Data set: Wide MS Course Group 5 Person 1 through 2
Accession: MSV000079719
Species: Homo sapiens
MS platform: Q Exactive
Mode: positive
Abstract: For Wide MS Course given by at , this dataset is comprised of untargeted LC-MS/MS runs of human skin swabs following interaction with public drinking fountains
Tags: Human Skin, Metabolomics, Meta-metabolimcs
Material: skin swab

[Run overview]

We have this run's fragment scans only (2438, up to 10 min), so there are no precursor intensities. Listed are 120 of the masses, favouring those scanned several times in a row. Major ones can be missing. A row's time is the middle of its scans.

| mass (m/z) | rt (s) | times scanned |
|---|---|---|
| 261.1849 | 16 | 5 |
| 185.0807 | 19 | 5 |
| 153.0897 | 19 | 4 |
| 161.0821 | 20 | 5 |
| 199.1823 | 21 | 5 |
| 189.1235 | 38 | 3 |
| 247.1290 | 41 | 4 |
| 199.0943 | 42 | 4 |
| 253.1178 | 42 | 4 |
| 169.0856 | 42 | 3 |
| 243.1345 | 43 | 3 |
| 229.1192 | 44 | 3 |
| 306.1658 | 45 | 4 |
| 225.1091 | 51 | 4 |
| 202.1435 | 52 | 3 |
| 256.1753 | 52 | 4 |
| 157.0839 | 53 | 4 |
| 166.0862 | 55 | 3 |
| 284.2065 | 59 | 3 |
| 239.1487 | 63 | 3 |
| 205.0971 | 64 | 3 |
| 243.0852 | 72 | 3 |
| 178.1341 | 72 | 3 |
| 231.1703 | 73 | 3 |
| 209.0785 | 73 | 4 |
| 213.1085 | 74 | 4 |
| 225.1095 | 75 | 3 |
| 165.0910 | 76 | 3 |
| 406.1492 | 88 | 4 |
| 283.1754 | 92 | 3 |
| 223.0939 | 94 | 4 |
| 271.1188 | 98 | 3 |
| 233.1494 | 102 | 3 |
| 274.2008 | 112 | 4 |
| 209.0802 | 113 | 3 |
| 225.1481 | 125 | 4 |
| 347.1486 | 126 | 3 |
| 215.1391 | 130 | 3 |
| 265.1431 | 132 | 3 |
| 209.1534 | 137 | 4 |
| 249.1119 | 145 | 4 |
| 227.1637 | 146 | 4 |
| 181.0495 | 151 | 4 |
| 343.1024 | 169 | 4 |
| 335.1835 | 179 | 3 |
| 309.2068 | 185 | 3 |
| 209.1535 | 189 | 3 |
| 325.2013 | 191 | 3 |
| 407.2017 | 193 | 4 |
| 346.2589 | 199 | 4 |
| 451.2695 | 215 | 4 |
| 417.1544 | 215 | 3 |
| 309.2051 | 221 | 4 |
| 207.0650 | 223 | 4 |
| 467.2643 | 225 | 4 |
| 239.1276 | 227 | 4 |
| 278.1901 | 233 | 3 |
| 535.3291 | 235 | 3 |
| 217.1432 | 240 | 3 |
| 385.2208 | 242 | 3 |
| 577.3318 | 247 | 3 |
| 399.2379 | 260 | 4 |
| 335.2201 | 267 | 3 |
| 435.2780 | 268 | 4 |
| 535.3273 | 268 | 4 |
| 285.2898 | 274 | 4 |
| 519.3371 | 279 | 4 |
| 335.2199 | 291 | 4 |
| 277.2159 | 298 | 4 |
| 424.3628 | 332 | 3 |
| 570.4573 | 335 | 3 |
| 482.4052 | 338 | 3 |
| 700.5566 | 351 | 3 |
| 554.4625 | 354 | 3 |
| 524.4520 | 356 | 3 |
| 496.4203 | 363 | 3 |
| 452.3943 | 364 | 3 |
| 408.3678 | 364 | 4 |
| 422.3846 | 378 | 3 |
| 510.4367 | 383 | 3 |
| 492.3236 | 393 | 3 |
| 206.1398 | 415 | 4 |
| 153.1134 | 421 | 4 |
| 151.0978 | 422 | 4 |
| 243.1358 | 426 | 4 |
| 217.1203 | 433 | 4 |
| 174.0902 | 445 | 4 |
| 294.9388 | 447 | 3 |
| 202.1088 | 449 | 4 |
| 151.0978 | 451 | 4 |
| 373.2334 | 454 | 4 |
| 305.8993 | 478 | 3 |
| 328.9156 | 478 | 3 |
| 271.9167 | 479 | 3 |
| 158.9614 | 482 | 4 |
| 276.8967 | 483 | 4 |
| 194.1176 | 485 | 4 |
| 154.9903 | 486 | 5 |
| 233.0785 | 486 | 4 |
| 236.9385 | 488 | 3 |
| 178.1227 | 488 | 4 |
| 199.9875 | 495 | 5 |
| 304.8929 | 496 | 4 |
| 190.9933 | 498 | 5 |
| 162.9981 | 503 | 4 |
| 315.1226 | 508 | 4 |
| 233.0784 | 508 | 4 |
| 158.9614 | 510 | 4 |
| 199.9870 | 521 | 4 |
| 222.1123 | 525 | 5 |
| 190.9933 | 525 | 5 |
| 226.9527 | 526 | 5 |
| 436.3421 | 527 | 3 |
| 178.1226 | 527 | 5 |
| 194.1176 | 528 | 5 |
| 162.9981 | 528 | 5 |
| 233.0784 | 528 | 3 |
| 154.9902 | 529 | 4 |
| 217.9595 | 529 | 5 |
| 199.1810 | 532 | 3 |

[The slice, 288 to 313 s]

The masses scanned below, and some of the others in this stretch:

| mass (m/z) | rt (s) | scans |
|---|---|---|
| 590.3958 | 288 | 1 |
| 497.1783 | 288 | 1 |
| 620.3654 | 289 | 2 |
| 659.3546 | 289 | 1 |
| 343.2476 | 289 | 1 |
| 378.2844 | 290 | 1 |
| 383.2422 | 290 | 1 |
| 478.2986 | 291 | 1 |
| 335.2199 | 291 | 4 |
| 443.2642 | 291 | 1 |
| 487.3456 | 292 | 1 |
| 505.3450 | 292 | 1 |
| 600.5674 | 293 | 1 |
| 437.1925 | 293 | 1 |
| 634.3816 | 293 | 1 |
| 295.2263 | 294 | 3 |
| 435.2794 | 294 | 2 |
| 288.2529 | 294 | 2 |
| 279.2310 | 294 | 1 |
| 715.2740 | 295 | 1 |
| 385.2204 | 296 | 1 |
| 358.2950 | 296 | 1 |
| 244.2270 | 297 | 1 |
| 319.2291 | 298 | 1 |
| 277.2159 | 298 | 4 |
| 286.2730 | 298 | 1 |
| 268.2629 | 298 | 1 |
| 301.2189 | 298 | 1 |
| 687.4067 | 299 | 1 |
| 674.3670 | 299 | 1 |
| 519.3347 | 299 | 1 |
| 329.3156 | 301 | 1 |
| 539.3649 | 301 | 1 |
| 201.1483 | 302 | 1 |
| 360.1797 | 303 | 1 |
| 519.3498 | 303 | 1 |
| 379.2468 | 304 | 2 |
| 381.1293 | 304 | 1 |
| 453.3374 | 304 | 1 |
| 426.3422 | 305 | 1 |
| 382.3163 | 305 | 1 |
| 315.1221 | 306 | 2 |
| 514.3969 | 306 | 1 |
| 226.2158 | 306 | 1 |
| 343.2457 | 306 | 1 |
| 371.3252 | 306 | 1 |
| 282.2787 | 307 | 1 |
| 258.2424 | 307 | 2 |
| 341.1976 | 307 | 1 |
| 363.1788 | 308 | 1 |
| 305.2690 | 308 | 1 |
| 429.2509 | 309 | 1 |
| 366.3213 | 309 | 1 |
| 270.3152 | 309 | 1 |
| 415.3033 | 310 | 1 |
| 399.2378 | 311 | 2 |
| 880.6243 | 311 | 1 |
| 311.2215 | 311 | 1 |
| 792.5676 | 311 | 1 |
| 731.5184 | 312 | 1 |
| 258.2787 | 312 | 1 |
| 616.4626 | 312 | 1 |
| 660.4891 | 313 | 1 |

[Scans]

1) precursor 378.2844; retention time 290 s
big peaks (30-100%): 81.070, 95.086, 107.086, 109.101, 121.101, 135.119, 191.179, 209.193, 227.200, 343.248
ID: C19H40NO6+; most likely C19H36O6 as [M+NH4]+. No structure assigned.
Peak formulas, by exact mass: 343.248: C19H35O5+ (loss of H2O + NH3); 227.200: C14H27O2+; 191.179: C14H23+; 121.101: C9H13+; 109.101: C8H13+; 107.086: C8H11+; 95.086: C7H11+; 81.070: C6H9+

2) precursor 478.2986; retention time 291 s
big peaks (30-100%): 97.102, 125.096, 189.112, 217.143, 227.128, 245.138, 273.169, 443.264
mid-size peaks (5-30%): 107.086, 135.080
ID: C23H44NO9+; most likely C23H40O9 as [M+NH4]+. No structure assigned.
Peak formulas, by exact mass: 443.264: C23H39O8+ (loss of H2O + NH3); 273.169: C14H25O5+; 245.138: C12H21O5+; 227.128: C12H19O4+; 217.143: C11H21O4+; 189.112: C9H17O4+; 135.080: C9H11O+; 125.096: C8H13O+; 107.086: C8H11+; 97.102: C7H13+
Chance of each structure for C23H40O9 [M+NH4]+: CCOC(=O)CCCCCCCC(=O)OCC(O)COC(=O)CCCCCCCC(=O)O (in silico): 0.08; CCOC(=O)CCCCCCCC(=O)OCC(CO)OC(=O)CCCCCCCC(=O)O (in silico): 0.06; CCOC(=O)CCCCCCCC(=O)OC(CO)COC(=O)CCCCCCCC(=O)O (in silico): 0.03; something else: 0.83

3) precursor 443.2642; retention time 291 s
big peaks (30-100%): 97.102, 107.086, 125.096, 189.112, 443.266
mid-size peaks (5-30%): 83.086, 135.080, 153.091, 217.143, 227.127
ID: Composition C23H39O8+; not identified further.
Peak formulas, by exact mass: 443.266: precursor; 227.127: C12H19O4+; 217.143: C11H21O4+; 189.112: C9H17O4+; 153.091: C9H13O2+; 135.080: C9H11O+; 125.096: C8H13O+; 107.086: C8H11+; 97.102: C7H13+; 83.086: C6H11+

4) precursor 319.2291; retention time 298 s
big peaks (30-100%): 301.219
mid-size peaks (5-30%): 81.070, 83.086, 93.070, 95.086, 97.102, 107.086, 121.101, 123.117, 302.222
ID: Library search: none. Tentative formulas, best first: C17H35O3S+ 0.84. Top candidate: [M+H]+ of C17H34O3S. Under C17H35O3S+: assigned ions: 301.219 C17H33O2S+, 123.117 C9H15+, 121.101 C9H13+, 107.086 C8H11+, 97.102 C7H13+, 95.086 C7H11+, 93.070 C7H9+, 83.086 C6H11+, 81.070 C6H9+. Precursor loses H2O to 301.219.

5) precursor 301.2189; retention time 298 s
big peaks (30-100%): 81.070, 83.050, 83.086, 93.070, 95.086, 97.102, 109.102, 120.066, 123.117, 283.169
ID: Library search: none. No confident formula. Small ions: 123.117 C9H15+, 109.102 C8H13+, 97.102 C7H13+, 95.086 C7H11+, 93.070 C7H9+, 83.086 C6H11+, 83.050 C5H7O+, 81.070 C6H9+.

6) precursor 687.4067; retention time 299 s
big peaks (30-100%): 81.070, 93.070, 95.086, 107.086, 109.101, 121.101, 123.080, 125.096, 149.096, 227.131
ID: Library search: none. No confident formula. Small ions: 149.096 C10H13O+, 125.096 C8H13O+, 121.101 C9H13+, 109.101 C8H13+, 107.086 C8H11+, 95.086 C7H11+, 93.070 C7H9+, 81.070 C6H9+.

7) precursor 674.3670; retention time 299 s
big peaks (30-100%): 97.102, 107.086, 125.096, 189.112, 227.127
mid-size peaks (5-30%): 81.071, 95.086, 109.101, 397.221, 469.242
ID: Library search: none. No confident formula. Small ions: 125.096 C8H13O+, 109.101 C8H13+, 107.086 C8H11+, 97.102 C7H13+, 95.086 C7H11+, 81.071 C6H9+.

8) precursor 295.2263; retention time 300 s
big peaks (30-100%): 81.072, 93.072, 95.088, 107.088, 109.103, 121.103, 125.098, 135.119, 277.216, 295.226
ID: Composition C18H31O3+; not identified further. A better scan would help confirm this. Much of the strong signal is not assigned to this ion.

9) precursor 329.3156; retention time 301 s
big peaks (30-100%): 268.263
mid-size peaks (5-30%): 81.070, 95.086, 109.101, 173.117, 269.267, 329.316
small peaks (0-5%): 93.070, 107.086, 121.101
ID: Tentatively N,N-dimethyl-3-(tetradecanoylamino)propan-1-amine oxide, CCCCCCCCCCCCCC(=O)NCCC[N+](C)(C)[O-] or a related isomer (C19H40N2O2, [M+H]+).
Peak formulas, by exact mass: 329.316: precursor; 268.263: C17H34NO+ (loss of C2H7NO); 121.101: C9H13+; 109.101: C8H13+; 107.086: C8H11+; 95.086: C7H11+; 93.070: C7H9+; 81.070: C6H9+

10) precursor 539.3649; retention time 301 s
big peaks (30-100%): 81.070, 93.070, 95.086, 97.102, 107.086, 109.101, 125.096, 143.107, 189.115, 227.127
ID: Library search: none. No confident formula. Small ions: 125.096 C8H13O+, 109.101 C8H13+, 107.086 C8H11+, 97.102 C7H13+, 95.086 C7H11+, 93.070 C7H9+, 81.070 C6H9+.

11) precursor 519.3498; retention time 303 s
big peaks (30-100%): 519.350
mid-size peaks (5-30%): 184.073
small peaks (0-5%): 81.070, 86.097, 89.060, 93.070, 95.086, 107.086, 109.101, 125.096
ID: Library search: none. No confident formula. Small ions: 109.101 C8H13+, 107.086 C8H11+, 95.086 C7H11+, 93.070 C7H9+, 89.060 C4H9O2+, 86.097 C5H12N+, 81.070 C6H9+.

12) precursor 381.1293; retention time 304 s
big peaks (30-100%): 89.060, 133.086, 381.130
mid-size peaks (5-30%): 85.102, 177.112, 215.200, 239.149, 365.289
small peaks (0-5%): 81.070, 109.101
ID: C20H22NaO6+; most likely C20H22O6 as [M+Na]+. No structure assigned. A better scan would help confirm this.
Peak formulas, by exact mass: 381.130: precursor; 177.112: C8H17O4+; 133.086: C6H13O3+; 109.101: C8H13+; 89.060: C4H9O2+; 85.102: C6H13+; 81.070: C6H9+
Chance of each structure for C20H22O6 [M+Na]+: Triptonide, CC(C)C12OC1C1OC13C1(C)CCC4=C(COC4=O)C1CC1OC13C2=O: 0.14; pinoresinol, COc1cc(C2OCC3C(c4ccc(O)c(OC)c4)OCC23)ccc1O: 0.05; something else: 0.81

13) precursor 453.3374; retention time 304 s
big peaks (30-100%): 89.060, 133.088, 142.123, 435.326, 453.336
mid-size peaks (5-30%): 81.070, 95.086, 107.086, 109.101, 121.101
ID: Composition C30H45O3+; not identified further. A better scan would help confirm this.
Peak formulas, by exact mass: 453.336: precursor; 435.326: C30H43O2+ (loss of H2O); 121.101: C9H13+; 109.101: C8H13+; 107.086: C8H11+; 95.086: C7H11+; 81.070: C6H9+

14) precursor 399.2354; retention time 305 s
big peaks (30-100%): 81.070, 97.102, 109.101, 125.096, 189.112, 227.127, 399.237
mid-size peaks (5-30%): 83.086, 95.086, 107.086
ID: C21H35O7+; most likely C21H34O7 as [M+H]+. No structure assigned.
Peak formulas, by exact mass: 399.237: precursor; 227.127: C12H19O4+; 189.112: C9H17O4+; 125.096: C8H13O+; 109.101: C8H13+; 107.086: C8H11+; 97.102: C7H13+; 95.086: C7H11+; 83.086: C6H11+; 81.070: C6H9+

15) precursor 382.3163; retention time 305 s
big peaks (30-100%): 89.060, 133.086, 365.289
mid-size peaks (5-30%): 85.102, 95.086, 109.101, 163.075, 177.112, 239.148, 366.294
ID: Tentatively 3,6,9,12,15-Pentaoxatetracosan-1-ol, CCCCCCCCCOCCOCCOCCOCCOCCO or a related isomer (C19H40O6, [M+NH4]+). Class: Organooxygen compounds.
Peak formulas, by exact mass: 365.289: C19H41O6+ (loss of NH3); 239.148: C10H23O6+; 177.112: C8H17O4+; 133.086: C6H13O3+; 109.101: C8H13+; 95.086: C7H11+; 89.060: C4H9O2+; 85.102: C6H13+
Chance of each structure for C19H40O6 [M+NH4]+: 3,6,9,12,15-Pentaoxatetracosan-1-ol, CCCCCCCCCOCCOCCOCCOCCOCCO: 0.32; something else: 0.68

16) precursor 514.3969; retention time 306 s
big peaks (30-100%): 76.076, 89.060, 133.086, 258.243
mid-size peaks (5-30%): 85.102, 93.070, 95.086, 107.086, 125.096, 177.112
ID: Ion formula probably C25H56NO9+.
Peak formulas, by exact mass: 258.243: C15H32NO2+; 177.112: C8H17O4+; 133.086: C6H13O3+; 125.096: C8H13O+; 107.086: C8H11+; 95.086: C7H11+; 93.070: C7H9+; 89.060: C4H9O2+; 85.102: C6H13+

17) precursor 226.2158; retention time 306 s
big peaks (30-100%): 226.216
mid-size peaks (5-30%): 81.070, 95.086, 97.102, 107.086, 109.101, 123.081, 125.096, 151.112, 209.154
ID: Ion formula probably C14H28NO+. Possibly formed in the source.
Peak formulas, by exact mass: 226.216: precursor; 125.096: C8H13O+; 109.101: C8H13+; 107.086: C8H11+; 97.102: C7H13+; 95.086: C7H11+; 81.070: C6H9+

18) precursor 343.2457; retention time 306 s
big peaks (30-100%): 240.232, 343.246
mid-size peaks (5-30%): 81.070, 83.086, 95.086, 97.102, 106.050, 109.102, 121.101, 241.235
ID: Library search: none. No confident formula. Small ions: 121.101 C9H13+, 109.102 C8H13+, 106.050 C3H8NO3+, 97.102 C7H13+, 95.086 C7H11+, 83.086 C6H11+, 81.070 C6H9+.

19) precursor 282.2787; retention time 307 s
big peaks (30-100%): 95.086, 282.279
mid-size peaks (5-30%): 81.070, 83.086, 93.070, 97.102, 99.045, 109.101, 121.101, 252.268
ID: C18H36NO+; most likely C18H35NO as [M+H]+. No structure assigned.
Peak formulas, by exact mass: 282.279: precursor; 252.268: C17H34N+ (loss of CH2O); 121.101: C9H13+; 109.101: C8H13+; 97.102: C7H13+; 95.086: C7H11+; 93.070: C7H9+; 83.086: C6H11+; 81.070: C6H9+

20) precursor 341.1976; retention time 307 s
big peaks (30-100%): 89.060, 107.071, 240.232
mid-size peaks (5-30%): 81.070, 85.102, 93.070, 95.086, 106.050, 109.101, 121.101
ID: Ion formula probably C18H29O6+. This spectrum alone may not be enough to confirm it.
Peak formulas, by exact mass: 121.101: C9H13+; 109.101: C8H13+; 107.071: C4H11O3+; 95.086: C7H11+; 93.070: C7H9+; 89.060: C4H9O2+; 85.102: C6H13+; 81.070: C6H9+

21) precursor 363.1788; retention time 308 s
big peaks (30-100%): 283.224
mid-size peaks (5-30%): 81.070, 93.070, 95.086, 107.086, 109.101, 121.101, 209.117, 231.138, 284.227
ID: Ion formula probably C20H27O6+. This spectrum alone may not be enough to confirm it. Much of the strong signal is not assigned to this ion.

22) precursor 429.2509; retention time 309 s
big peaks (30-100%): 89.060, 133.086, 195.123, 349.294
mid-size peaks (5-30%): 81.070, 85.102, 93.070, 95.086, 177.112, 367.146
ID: Ion formula probably C19H41O8S+.
Peak formulas, by exact mass: 349.294: C19H41O5+ (loss of SO3); 195.123: C8H19O5+; 177.112: C8H17O4+; 133.086: C6H13O3+; 95.086: C7H11+; 93.070: C7H9+; 89.060: C4H9O2+; 85.102: C6H13+; 81.070: C6H9+
Chance of each structure for C19H40O8S [M+H]+: CCCCCCCCCCCOCCOCCOCCOCCOS(=O)(=O)O: 0.38; something else: 0.62

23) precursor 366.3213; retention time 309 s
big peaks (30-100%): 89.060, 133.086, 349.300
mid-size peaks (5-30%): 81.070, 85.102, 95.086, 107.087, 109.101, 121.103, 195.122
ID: Ion formula probably C19H44NO5+.
Peak formulas, by exact mass: 195.122: C8H19O5+; 109.101: C8H13+; 95.086: C7H11+; 85.102: C6H13+; 81.070: C6H9+

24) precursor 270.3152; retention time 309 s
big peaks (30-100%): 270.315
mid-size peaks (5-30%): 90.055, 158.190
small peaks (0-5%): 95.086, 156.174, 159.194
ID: Ion formula probably C18H40N+.

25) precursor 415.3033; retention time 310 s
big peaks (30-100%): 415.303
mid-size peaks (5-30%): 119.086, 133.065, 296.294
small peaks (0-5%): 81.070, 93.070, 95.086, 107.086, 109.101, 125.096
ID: C21H44NaO6+; most likely C21H44O6 as [M+Na]+. No structure assigned. Another ion of the same compound would help confirm this.
Peak formulas, by exact mass: 415.303: precursor; 133.065: C9H9O+; 125.096: C8H13O+; 119.086: C9H11+; 109.101: C8H13+; 107.086: C8H11+; 95.086: C7H11+; 93.070: C7H9+; 81.070: C6H9+

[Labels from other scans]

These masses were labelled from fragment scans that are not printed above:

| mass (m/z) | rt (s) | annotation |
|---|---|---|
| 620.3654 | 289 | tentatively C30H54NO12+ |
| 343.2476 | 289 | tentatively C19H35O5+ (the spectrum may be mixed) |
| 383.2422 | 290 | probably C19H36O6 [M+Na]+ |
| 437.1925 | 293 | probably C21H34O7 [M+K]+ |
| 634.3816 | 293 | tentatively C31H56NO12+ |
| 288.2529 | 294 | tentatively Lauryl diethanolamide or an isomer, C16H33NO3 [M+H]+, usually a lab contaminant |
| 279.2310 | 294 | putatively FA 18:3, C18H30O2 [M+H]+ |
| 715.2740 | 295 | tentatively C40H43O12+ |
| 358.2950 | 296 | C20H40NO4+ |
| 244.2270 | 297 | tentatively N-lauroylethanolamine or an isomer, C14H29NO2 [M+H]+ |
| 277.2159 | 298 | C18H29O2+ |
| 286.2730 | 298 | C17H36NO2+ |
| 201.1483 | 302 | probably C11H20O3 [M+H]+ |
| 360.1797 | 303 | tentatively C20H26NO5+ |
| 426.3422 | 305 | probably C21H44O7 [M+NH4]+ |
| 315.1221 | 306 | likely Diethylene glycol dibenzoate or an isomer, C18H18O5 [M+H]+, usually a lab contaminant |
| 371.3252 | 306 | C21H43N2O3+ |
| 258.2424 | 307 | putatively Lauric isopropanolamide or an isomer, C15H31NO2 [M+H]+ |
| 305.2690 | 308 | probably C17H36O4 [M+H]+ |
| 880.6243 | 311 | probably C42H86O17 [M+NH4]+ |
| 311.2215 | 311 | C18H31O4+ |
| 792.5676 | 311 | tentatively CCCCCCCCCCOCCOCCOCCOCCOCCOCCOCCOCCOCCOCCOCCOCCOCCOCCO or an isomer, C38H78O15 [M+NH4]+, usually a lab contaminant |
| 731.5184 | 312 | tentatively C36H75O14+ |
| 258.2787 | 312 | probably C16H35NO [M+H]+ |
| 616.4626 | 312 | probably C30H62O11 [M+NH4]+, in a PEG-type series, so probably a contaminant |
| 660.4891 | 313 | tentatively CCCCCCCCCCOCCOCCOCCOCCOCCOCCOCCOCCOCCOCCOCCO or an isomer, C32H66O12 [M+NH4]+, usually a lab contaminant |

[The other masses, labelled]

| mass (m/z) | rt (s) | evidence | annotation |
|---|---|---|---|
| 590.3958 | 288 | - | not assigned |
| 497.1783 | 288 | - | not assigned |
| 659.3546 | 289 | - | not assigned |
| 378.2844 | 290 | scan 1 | probably C19H36O6 [M+NH4]+ |
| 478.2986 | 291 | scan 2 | probably C23H40O9 [M+NH4]+ |
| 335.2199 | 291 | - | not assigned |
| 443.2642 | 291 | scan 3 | C23H39O8+ |
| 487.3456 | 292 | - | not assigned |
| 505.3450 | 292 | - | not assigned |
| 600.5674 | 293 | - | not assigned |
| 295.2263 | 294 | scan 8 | probably C18H31O3+ (the spectrum may be mixed) |
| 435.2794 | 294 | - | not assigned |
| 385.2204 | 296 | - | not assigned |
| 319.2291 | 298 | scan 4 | not assigned |
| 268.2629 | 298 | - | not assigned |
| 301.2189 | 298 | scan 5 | not assigned |
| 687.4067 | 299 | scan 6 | not assigned |
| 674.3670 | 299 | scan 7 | not assigned |
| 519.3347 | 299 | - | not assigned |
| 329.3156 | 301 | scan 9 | tentatively N,N-dimethyl-3-(tetradecanoylamino)propan-1-amine oxide or an isomer, C19H40N2O2 [M+H]+, usually a lab contaminant |
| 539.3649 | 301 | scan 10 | not assigned |
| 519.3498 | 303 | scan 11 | not assigned |
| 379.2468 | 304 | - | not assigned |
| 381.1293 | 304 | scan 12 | probably C20H22O6 [M+Na]+ |
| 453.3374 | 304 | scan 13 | probably C30H45O3+ |
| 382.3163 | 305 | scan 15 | tentatively 3,6,9,12,15-Pentaoxatetracosan-1-ol or an isomer, C19H40O6 [M+NH4]+, usually a lab contaminant |
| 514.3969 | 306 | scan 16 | tentatively C25H56NO9+ |
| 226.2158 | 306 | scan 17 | tentatively C14H28NO+ |
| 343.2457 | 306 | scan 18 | not assigned |
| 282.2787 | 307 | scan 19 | probably C18H35NO [M+H]+ |
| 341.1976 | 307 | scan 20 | tentatively C18H29O6+ |
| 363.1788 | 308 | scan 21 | tentatively C20H27O6+ (the spectrum may be mixed) |
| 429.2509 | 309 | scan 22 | tentatively C19H41O8S+ |
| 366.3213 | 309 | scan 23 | tentatively C19H44NO5+ |
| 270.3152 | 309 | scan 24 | tentatively C18H40N+ |
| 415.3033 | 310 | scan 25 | probably C21H44O6 [M+Na]+ |
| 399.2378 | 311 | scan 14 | probably C21H34O7 [M+H]+ |